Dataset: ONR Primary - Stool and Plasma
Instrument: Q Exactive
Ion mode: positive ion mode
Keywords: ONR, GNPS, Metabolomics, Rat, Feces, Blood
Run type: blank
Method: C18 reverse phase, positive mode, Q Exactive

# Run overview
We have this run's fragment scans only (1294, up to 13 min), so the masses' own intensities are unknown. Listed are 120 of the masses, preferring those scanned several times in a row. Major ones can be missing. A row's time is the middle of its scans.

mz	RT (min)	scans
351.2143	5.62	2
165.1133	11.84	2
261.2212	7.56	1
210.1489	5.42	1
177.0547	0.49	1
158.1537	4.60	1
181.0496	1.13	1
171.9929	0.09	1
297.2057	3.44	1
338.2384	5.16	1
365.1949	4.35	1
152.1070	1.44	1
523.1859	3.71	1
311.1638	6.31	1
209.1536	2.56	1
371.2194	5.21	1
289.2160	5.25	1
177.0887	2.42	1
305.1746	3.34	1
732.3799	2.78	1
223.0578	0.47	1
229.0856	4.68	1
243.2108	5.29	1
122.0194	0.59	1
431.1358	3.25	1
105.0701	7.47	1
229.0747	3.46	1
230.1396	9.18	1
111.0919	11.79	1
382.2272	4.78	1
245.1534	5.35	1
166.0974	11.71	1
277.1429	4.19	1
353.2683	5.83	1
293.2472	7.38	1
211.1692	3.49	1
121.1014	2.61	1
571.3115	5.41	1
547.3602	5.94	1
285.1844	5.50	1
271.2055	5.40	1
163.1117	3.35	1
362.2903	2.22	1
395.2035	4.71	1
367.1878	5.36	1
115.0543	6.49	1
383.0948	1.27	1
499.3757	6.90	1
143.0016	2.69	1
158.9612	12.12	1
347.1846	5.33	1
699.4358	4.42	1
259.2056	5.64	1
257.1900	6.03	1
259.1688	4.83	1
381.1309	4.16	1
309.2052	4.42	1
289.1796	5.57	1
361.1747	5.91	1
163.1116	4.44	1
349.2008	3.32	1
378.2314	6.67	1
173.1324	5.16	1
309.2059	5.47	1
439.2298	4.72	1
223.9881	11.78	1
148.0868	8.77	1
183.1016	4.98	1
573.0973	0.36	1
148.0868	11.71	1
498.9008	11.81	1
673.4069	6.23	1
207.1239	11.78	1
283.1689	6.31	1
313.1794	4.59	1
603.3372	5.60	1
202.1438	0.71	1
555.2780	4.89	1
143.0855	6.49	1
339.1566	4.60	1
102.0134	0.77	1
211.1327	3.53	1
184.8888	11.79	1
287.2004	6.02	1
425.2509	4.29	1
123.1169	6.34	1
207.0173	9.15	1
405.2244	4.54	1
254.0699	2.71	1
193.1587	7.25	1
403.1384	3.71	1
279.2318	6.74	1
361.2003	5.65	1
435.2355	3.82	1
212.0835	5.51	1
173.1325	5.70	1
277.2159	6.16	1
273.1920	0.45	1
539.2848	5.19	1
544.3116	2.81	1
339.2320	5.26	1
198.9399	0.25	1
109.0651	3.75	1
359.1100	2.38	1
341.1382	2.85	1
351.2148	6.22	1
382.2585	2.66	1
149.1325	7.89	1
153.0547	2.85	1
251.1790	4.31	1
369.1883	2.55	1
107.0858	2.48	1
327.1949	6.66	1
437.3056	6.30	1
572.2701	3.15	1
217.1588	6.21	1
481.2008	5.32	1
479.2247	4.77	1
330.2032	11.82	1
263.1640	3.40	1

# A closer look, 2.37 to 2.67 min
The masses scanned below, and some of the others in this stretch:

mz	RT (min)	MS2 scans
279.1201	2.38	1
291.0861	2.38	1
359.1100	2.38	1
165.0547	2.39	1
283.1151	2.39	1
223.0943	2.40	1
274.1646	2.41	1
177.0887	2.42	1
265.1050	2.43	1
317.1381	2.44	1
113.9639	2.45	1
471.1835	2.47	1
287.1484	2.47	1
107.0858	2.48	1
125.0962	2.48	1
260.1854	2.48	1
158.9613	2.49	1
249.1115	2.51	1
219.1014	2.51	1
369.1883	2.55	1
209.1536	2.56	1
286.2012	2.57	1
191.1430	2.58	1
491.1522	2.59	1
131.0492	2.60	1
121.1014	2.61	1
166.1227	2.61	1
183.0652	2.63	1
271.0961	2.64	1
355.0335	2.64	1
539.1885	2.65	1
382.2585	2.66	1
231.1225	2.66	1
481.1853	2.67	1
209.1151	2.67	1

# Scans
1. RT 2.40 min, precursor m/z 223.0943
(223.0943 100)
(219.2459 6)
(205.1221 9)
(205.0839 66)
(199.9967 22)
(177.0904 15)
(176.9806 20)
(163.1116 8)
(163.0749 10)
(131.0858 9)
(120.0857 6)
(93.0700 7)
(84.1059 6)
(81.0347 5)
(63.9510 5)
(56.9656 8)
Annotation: Tentative composition C10H16NaO4+. The call may need more than this one scan.
Peak formulas, by exact mass: 93.0700: C7H9+ | 131.0858: C10H11+ | 163.0749: C10H11O2+ | 205.0839: C10H14NaO3+ loss of H2O | 223.0943: C10H16NaO4+ precursor

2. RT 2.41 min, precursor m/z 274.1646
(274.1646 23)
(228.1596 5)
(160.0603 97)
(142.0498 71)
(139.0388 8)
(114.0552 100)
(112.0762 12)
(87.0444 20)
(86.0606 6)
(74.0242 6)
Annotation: C13H24NO5+; most likely C13H23NO5 as [M+H]+. No structure assigned.
Chance of each structure for C13H23NO5 [M+H]+: CCCCCC(=O)CC(NCCCC(=O)O)C(=O)O (in silico), p=0.21 | none of these, p=0.79
Peak formulas, by exact mass: 74.0242: C2H4NO2+ | 86.0606: C4H8NO+ | 87.0444: C4H7O2+ | 112.0762: C6H10NO+ | 114.0552: C5H8NO2+ | 139.0388: C7H7O3+ | 142.0498: C6H8NO3+ | 160.0603: C6H10NO4+ | 228.1596: C12H22NO3+ loss of CH2O2 | 274.1646: C13H24NO5+ precursor

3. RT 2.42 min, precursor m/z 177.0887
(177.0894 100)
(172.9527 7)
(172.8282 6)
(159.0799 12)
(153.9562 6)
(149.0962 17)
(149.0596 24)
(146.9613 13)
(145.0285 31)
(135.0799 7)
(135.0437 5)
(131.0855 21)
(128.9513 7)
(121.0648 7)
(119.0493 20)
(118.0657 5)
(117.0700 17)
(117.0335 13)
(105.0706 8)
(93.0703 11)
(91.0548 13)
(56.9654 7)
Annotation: Tentative composition C9H14NaO2+. Another ion of the same compound would help confirm this.

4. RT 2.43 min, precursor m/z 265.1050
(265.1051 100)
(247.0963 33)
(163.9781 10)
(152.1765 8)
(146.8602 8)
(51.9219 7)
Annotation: Tentative composition C12H18NaO5+. Another ion of the same compound would help confirm this.

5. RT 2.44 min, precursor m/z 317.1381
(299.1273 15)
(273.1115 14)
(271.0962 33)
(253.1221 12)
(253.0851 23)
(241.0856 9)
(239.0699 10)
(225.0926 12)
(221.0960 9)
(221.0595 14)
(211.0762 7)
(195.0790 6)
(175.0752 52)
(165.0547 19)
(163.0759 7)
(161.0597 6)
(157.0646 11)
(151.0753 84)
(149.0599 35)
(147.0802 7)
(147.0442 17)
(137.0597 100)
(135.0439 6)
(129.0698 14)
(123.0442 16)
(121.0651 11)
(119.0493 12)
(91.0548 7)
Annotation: The ion is C18H21O5+.
Peak formulas, by exact mass: 91.0548: C7H7+ | 119.0493: C8H7O+ | 121.0651: C8H9O+ | 123.0442: C7H7O2+ | 129.0698: C10H9+ | 135.0439: C8H7O2+ | 137.0597: C8H9O2+ | 147.0442: C9H7O2+ | 147.0802: C10H11O+ | 149.0599: C9H9O2+ | 151.0753: C9H11O2+ | 157.0646: C11H9O+ | 161.0597: C10H9O2+ | 163.0759: C10H11O2+ | 165.0547: C9H9O3+ | 175.0752: C11H11O2+ | 211.0762: C14H11O2+ | 221.0595: C15H9O2+ | 221.0960: C16H13O+ | 239.0699: C15H11O3+ | 241.0856: C15H13O3+ loss of C3H8O2 | 253.1221: C17H17O2+ loss of CH2O2 + H2O | 271.0962: C16H15O4+ loss of C2H6O | 299.1273: C18H19O4+ loss of H2O

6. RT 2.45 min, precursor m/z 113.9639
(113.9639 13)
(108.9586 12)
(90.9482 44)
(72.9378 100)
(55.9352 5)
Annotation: Probably not a sample metabolite as such: iron adduct ion, FeC2H4NO+.

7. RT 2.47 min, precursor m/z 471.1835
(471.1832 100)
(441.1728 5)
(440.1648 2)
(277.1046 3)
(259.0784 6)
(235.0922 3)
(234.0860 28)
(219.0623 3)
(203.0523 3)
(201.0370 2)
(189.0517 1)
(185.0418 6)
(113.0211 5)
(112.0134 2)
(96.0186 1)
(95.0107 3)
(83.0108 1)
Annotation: C20H32NaO11+; most likely C20H32O11 as [M+Na]+. No structure assigned. Class: Benzene and substituted derivatives.
Chance of each structure for C20H32O11 [M+Na]+: COc1cc(CCCO)cc(OC)c1OC(CO)COC1OC(CO)C(O)C(O)C1O (in silico), p=0.19 | COc1cc(OC(CO)COC2OC(CO)C(O)C(O)C2O)c(OC)cc1CCCO, p=0.13 | none of these, p=0.68
Peak formulas, by exact mass: 83.0108: C2H4NaO2+ | 95.0107: C3H4NaO2+ | 113.0211: C3H6NaO3+ | 185.0418: C6H10NaO5+ | 189.0517: C9H10NaO3+ | 201.0370: C6H10NaO6+ | 203.0523: C6H12NaO6+ | 219.0623: C10H12NaO4+ | 234.0860: C11H15NaO4+• | 259.0784: C9H16NaO7+ | 277.1046: C13H18NaO5+ | 441.1728: C19H30NaO10+ loss of CH2O | 471.1832: C20H32NaO11+ precursor

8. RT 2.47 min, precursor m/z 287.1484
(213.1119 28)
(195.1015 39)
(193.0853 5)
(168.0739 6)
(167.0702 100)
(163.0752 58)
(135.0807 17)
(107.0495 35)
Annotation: [M+H]+ of C14H22O6; best candidate, uncertain: COc1cc(CCCO)cc(OC)c1OC(CO)CO. Class: Benzene and substituted derivatives.
Chance of each structure for C14H22O6 [M+H]+: COc1cc(CCCO)cc(OC)c1OC(CO)CO, p=0.68 | none of these, p=0.32
Peak formulas, by exact mass: 107.0495: C7H7O+ | 135.0807: C9H11O+ | 167.0702: C9H11O3+ | 193.0853: C11H13O3+ | 195.1015: C11H15O3+ loss of C3H8O3 | 213.1119: C11H17O4+ loss of C3H6O2

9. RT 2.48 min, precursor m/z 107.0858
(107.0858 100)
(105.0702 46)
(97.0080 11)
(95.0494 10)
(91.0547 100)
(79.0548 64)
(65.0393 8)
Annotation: The ion is C8H11+.
Chance of each structure for C8H12O [M+H-H2O]+: 2,5-dimethylcyclohexa-2,4-dien-1-ol, CC1=CC=C(C)C(O)C1, p=0.07 | 1,5-dimethylcyclohexa-2,4-dien-1-ol, CC1=CC=CC(C)(O)C1, p=0.06 | 1,4-dimethylcyclohexa-2,4-dien-1-ol, CC1=CCC(C)(O)C=C1, p=0.05 | none of these, p=0.82
Peak formulas, by exact mass: 65.0393: C5H5+ loss of C3H6 | 79.0548: C6H7+ loss of C2H4 | 91.0547: C7H7+ loss of CH4 | 107.0858: C8H11+ precursor

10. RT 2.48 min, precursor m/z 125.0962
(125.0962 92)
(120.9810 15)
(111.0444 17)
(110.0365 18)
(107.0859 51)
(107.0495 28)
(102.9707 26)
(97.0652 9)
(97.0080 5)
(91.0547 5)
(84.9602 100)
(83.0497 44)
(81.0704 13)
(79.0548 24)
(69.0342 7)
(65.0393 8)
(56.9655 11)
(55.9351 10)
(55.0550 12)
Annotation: C8H13O+; most likely C8H12O as [M+H]+. No structure assigned.

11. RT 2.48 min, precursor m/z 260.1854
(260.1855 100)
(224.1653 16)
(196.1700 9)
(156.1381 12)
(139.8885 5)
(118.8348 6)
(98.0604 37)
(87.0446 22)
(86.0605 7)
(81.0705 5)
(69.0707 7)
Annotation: The ion is C13H26NO4+. Class: Carboxylic acids and derivatives.
Peak formulas, by exact mass: 69.0707: C5H9+ | 81.0705: C6H9+ | 86.0605: C4H8NO+ | 87.0446: C4H7O2+ | 98.0604: C5H8NO+ | 156.1381: C9H18NO+ | 196.1700: C12H22NO+ loss of CH2O2 + H2O | 224.1653: C13H22NO2+ loss of 2 H2O | 260.1855: C13H26NO4+ precursor

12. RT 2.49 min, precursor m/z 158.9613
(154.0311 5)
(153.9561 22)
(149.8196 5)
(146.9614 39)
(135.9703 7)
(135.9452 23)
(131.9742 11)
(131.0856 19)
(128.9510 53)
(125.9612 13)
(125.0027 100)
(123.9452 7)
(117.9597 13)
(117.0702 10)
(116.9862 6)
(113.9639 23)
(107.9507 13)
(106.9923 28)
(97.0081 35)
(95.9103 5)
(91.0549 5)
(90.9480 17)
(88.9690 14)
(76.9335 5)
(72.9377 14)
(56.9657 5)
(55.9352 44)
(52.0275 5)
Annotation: Likely inorganic or metal-containing ion.

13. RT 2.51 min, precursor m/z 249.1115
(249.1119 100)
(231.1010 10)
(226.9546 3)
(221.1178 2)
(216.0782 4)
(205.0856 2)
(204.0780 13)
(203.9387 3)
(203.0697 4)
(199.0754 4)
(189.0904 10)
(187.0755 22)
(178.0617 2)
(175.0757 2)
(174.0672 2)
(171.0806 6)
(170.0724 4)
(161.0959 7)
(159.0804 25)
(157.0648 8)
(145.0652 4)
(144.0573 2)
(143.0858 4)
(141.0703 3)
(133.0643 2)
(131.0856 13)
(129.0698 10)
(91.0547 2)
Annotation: The ion is C14H17O4+.
Peak formulas, by exact mass: 91.0547: C7H7+ | 129.0698: C10H9+ | 131.0856: C10H11+ | 133.0643: C9H9O+ | 141.0703: C11H9+ | 143.0858: C11H11+ | 145.0652: C10H9O+ | 157.0648: C11H9O+ loss of C3H8O3 | 159.0804: C11H11O+ loss of C3H6O3 | 161.0959: C11H13O+ loss of C3H4O3 | 170.0724: C12H10O+• | 171.0806: C12H11O+ loss of C2H6O3 | 175.0757: C11H11O2+ loss of C3H6O2 | 187.0755: C12H11O2+ loss of C2H6O2 | 189.0904: C12H13O2+ loss of C2H4O2 | 199.0754: C13H11O2+ | 203.0697: C12H11O3+ loss of C2H6O | 204.0780: C12H12O3+• | 205.0856: C12H13O3+ loss of C2H4O | 216.0782: C13H12O3+• | 221.1178: C13H17O3+ loss of CO | 231.1010: C14H15O3+ loss of H2O | 249.1119: C14H17O4+ precursor

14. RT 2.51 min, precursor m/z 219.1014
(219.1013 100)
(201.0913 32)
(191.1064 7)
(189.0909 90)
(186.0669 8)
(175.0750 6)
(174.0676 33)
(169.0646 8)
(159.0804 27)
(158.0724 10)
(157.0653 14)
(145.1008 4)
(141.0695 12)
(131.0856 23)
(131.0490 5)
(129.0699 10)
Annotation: The ion is C13H15O3+.
Peak formulas, by exact mass: 129.0699: C10H9+ loss of C3H6O3 | 131.0490: C9H7O+ loss of C4H8O2 | 131.0856: C10H11+ loss of C3H4O3 | 141.0695: C11H9+ loss of C2H6O3 | 145.1008: C11H13+ loss of C2H2O3 | 157.0653: C11H9O+ loss of C2H6O2 | 158.0724: C11H10O+• | 159.0804: C11H11O+ loss of C2H4O2 | 169.0646: C12H9O+ | 174.0676: C11H10O2+• | 175.0750: C11H11O2+ loss of C2H4O | 189.0909: C12H13O2+ loss of CH2O | 191.1064: C12H15O2+ loss of CO | 201.0913: C13H13O2+ loss of H2O | 219.1013: C13H15O3+ precursor

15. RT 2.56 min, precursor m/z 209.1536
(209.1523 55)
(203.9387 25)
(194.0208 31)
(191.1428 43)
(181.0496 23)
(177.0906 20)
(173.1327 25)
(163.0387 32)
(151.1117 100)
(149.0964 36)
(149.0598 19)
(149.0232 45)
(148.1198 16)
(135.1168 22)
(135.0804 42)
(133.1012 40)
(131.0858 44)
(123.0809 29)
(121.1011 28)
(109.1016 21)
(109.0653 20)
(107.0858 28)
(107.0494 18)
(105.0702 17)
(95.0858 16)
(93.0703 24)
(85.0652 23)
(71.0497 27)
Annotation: C13H21O2+; most likely C13H20O2 as [M+H]+. No structure assigned.
Peak formulas, by exact mass: 71.0497: C4H7O+ | 85.0652: C5H9O+ | 93.0703: C7H9+ | 95.0858: C7H11+ | 105.0702: C8H9+ | 107.0494: C7H7O+ | 107.0858: C8H11+ | 109.0653: C7H9O+ | 109.1016: C8H13+ | 121.1011: C9H13+ loss of C4H8O2 | 123.0809: C8H11O+ loss of C5H10O | 131.0858: C10H11+ | 133.1012: C10H13+ loss of C3H8O2 | 135.0804: C9H11O+ loss of C4H10O | 135.1168: C10H15+ loss of C3H6O2 | 149.0964: C10H13O+ loss of C3H8O | 151.1117: C10H15O+ loss of C3H6O | 173.1327: C13H17+ loss of 2 H2O | 191.1428: C13H19O+ loss of H2O | 209.1523: C13H21O2+ precursor

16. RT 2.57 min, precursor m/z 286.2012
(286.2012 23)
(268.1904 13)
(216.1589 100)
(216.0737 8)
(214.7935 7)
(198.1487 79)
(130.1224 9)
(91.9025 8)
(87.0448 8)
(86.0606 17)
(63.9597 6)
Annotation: The ion is C15H28NO4+.
Peak formulas, by exact mass: 86.0606: C4H8NO+ | 87.0448: C4H7O2+ | 130.1224: C7H16NO+ | 198.1487: C11H20NO2+ loss of C4H8O2 | 216.1589: C11H22NO3+ loss of C4H6O | 268.1904: C15H26NO3+ loss of H2O | 286.2012: C15H28NO4+ precursor

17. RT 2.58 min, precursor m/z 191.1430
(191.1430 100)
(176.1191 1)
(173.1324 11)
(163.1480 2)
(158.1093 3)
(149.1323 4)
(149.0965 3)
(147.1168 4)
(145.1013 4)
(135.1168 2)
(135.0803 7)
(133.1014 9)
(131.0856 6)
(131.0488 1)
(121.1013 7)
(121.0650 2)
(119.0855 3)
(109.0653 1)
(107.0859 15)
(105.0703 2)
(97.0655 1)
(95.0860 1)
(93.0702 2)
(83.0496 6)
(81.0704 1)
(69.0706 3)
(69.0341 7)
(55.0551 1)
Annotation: Appears at about the same time as scan 15, and together they fit one molecule, C13H20O2, as [M+H]+ there and [M+H-H2O]+ here. The ion is then C13H19O+.
Peak formulas, by exact mass: 55.0551: C4H7+ | 69.0341: C4H5O+ | 69.0706: C5H9+ | 81.0704: C6H9+ | 83.0496: C5H7O+ | 93.0702: C7H9+ loss of C6H10O | 95.0860: C7H11+ loss of C6H8O | 97.0655: C6H9O+ loss of C7H10 | 105.0703: C8H9+ loss of C5H10O | 107.0859: C8H11+ loss of C5H8O | 109.0653: C7H9O+ loss of C6H10 | 119.0855: C9H11+ loss of C4H8O | 121.0650: C8H9O+ loss of C5H10 | 121.1013: C9H13+ loss of C4H6O | 131.0856: C10H11+ loss of C3H8O | 133.1014: C10H13+ loss of C3H6O | 135.0803: C9H11O+ loss of C4H8 | 135.1168: C10H15+ loss of C3H4O | 145.1013: C11H13+ loss of C2H6O | 147.1168: C11H15+ loss of C2H4O | 149.0965: C10H13O+ loss of C3H6 | 149.1323: C11H17+ loss of C2H2O | 158.1093: C12H14+• | 163.1480: C12H19+ loss of CO | 173.1324: C13H17+ loss of H2O | 191.1430: C13H19O+ precursor

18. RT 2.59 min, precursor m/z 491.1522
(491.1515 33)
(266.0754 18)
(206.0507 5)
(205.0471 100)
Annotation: C22H28NaO11+; most likely C22H28O11 as [M+Na]+. No structure assigned.
Chance of each structure for C22H28O11 [M+Na]+: COc1cc(C(=O)C(CO)Oc2c(OC)cc(C(O)C(O)CO)cc2OC)cc(OC)c1O (in silico), p=0.19 | none of these, p=0.81
Peak formulas, by exact mass: 205.0471: C9H10NaO4+ | 491.1515: C22H28NaO11+ precursor

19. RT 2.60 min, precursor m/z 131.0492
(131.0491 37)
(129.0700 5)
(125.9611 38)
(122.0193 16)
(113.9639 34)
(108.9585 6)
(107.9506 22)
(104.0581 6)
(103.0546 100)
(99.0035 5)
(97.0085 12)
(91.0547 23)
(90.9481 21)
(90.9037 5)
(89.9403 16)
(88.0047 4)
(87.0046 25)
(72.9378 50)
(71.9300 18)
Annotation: The ion is C9H7O+.

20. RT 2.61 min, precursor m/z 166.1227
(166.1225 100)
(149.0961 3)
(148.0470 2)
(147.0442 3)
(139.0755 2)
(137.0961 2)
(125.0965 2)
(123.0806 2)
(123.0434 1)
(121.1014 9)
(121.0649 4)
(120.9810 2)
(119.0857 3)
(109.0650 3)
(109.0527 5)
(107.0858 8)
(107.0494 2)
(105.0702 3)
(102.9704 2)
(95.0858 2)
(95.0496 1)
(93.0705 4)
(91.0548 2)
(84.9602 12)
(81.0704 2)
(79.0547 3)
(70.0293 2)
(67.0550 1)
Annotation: The ion is C10H16NO+.
Peak formulas, by exact mass: 67.0550: C5H7+ loss of C5H9NO | 70.0293: C3H4NO+ loss of C7H12 | 79.0547: C6H7+ loss of C4H9NO | 81.0704: C6H9+ loss of C4H7NO | 91.0548: C7H7+ loss of C3H9NO | 93.0705: C7H9+ loss of C3H7NO | 95.0496: C6H7O+ loss of C4H9N | 95.0858: C7H11+ loss of C3H5NO | 105.0702: C8H9+ loss of C2H7NO | 107.0494: C7H7O+ loss of C3H9N | 107.0858: C8H11+ loss of C2H5NO | 109.0527: C6H7NO+• | 109.0650: C7H9O+ loss of C3H7N | 119.0857: C9H11+ loss of CH5NO | 121.0649: C8H9O+ loss of C2H7N | 121.1014: C9H13+ loss of CH3NO | 123.0806: C8H11O+ loss of C2H5N | 125.0965: C8H13O+ loss of C2H3N | 137.0961: C9H13O+ loss of CH3N | 149.0961: C10H13O+ loss of NH3 | 166.1225: C10H16NO+ precursor

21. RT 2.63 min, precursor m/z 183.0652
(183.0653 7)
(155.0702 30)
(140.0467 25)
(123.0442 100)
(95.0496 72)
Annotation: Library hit: Syringaldehyde; C9H10O4; [M+H]+; COc1cc(C=O)cc(OC)c1O.
Peak formulas, by exact mass: 95.0496: C6H7O+ loss of C3H4O3 | 123.0442: C7H7O2+ loss of C2H4O2 | 140.0467: C7H8O3+• | 155.0702: C8H11O3+ loss of CO | 183.0653: C9H11O4+ precursor

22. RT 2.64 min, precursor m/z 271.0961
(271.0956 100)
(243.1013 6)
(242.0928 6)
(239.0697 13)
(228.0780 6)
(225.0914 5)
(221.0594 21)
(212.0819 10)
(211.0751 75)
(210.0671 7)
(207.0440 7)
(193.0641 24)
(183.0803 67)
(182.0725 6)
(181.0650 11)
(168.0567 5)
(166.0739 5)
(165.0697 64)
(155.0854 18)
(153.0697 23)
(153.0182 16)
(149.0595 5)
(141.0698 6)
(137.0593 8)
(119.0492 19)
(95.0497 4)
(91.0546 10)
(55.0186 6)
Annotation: Tentatively COc1cc(C=Cc2ccc(O)c(C=O)c2)ccc1O or a related isomer (C16H14O4, [M+H]+).
Chance of each structure for C16H14O4 [M+H]+: COc1cc(C=Cc2ccc(O)c(C=O)c2)ccc1O, p=0.12 | COc1cc(C=Cc2ccc(O)cc2)cc(C=O)c1O (in silico), p=0.05 | none of these, p=0.83
Peak formulas, by exact mass: 55.0186: C3H3O+ | 91.0546: C7H7+ | 95.0497: C6H7O+ | 119.0492: C8H7O+ | 137.0593: C8H9O2+ | 141.0698: C11H9+ | 149.0595: C9H9O2+ | 153.0182: C7H5O4+ | 153.0697: C12H9+ | 155.0854: C12H11+ | 165.0697: C13H9+ | 181.0650: C13H9O+ loss of C3H6O3 | 183.0803: C13H11O+ loss of C3H4O3 | 193.0641: C14H9O+ loss of C2H6O3 | 211.0751: C14H11O2+ loss of C2H4O2 | 221.0594: C15H9O2+ | 225.0914: C15H13O2+ loss of CH2O2 | 239.0697: C15H11O3+ loss of CH4O | 243.1013: C15H15O3+ loss of CO | 271.0956: C16H15O4+ precursor

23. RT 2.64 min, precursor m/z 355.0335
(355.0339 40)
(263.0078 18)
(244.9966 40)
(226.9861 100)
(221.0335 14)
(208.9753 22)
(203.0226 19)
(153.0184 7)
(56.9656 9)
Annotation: Likely metal adduct ion.

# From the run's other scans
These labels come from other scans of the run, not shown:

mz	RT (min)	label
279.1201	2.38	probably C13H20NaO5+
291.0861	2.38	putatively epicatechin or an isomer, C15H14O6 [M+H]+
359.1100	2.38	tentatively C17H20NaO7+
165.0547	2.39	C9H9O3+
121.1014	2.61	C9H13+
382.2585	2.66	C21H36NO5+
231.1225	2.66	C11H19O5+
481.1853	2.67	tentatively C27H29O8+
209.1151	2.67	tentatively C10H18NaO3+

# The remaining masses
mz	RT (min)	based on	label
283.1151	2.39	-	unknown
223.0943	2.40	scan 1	tentatively C10H16NaO4+
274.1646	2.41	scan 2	probably C13H23NO5 [M+H]+
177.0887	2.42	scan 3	tentatively C9H14NaO2+
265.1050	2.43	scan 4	tentatively C12H18NaO5+
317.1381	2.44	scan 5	C18H21O5+
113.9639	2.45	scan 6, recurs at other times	probably an iron adduct ion (perhaps background, or a peak's tail)
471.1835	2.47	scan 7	probably C20H32O11 [M+Na]+
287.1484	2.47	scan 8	tentatively COc1cc(CCCO)cc(OC)c1OC(CO)CO, C14H22O6 [M+H]+
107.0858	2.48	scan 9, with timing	probably [M+H-H2O]+ of the molecule that gives 125.0962 (C8H12O)
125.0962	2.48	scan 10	probably C8H12O [M+H]+
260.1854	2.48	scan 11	C13H26NO4+
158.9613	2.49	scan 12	probably an inorganic or metal-containing ion
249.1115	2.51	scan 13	C14H17O4+
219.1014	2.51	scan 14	C13H15O3+
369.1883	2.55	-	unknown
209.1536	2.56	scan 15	probably C13H20O2 [M+H]+
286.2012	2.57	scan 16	C15H28NO4+
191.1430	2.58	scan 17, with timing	probably [M+H-H2O]+ of the molecule that gives 209.1536 (C13H20O2)
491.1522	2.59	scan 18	probably C22H28O11 [M+Na]+
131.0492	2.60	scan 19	probably C9H7O+
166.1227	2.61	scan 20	C10H16NO+
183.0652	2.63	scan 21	putatively Syringaldehyde, C9H10O4 [M+H]+
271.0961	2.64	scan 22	tentatively COc1cc(C=Cc2ccc(O)c(C=O)c2)ccc1O or an isomer, C16H14O4 [M+H]+
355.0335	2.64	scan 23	probably a metal adduct ion
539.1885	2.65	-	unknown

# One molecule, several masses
- At 2.48 min, 2 masses probably come from one molecule, C8H12O: 125.0962 [M+H]+ and 107.0858 [M+H-H2O]+.
- At 2.56 min, 2 masses probably come from one molecule, C13H20O2: 209.1536 [M+H]+ and 191.1430 [M+H-H2O]+.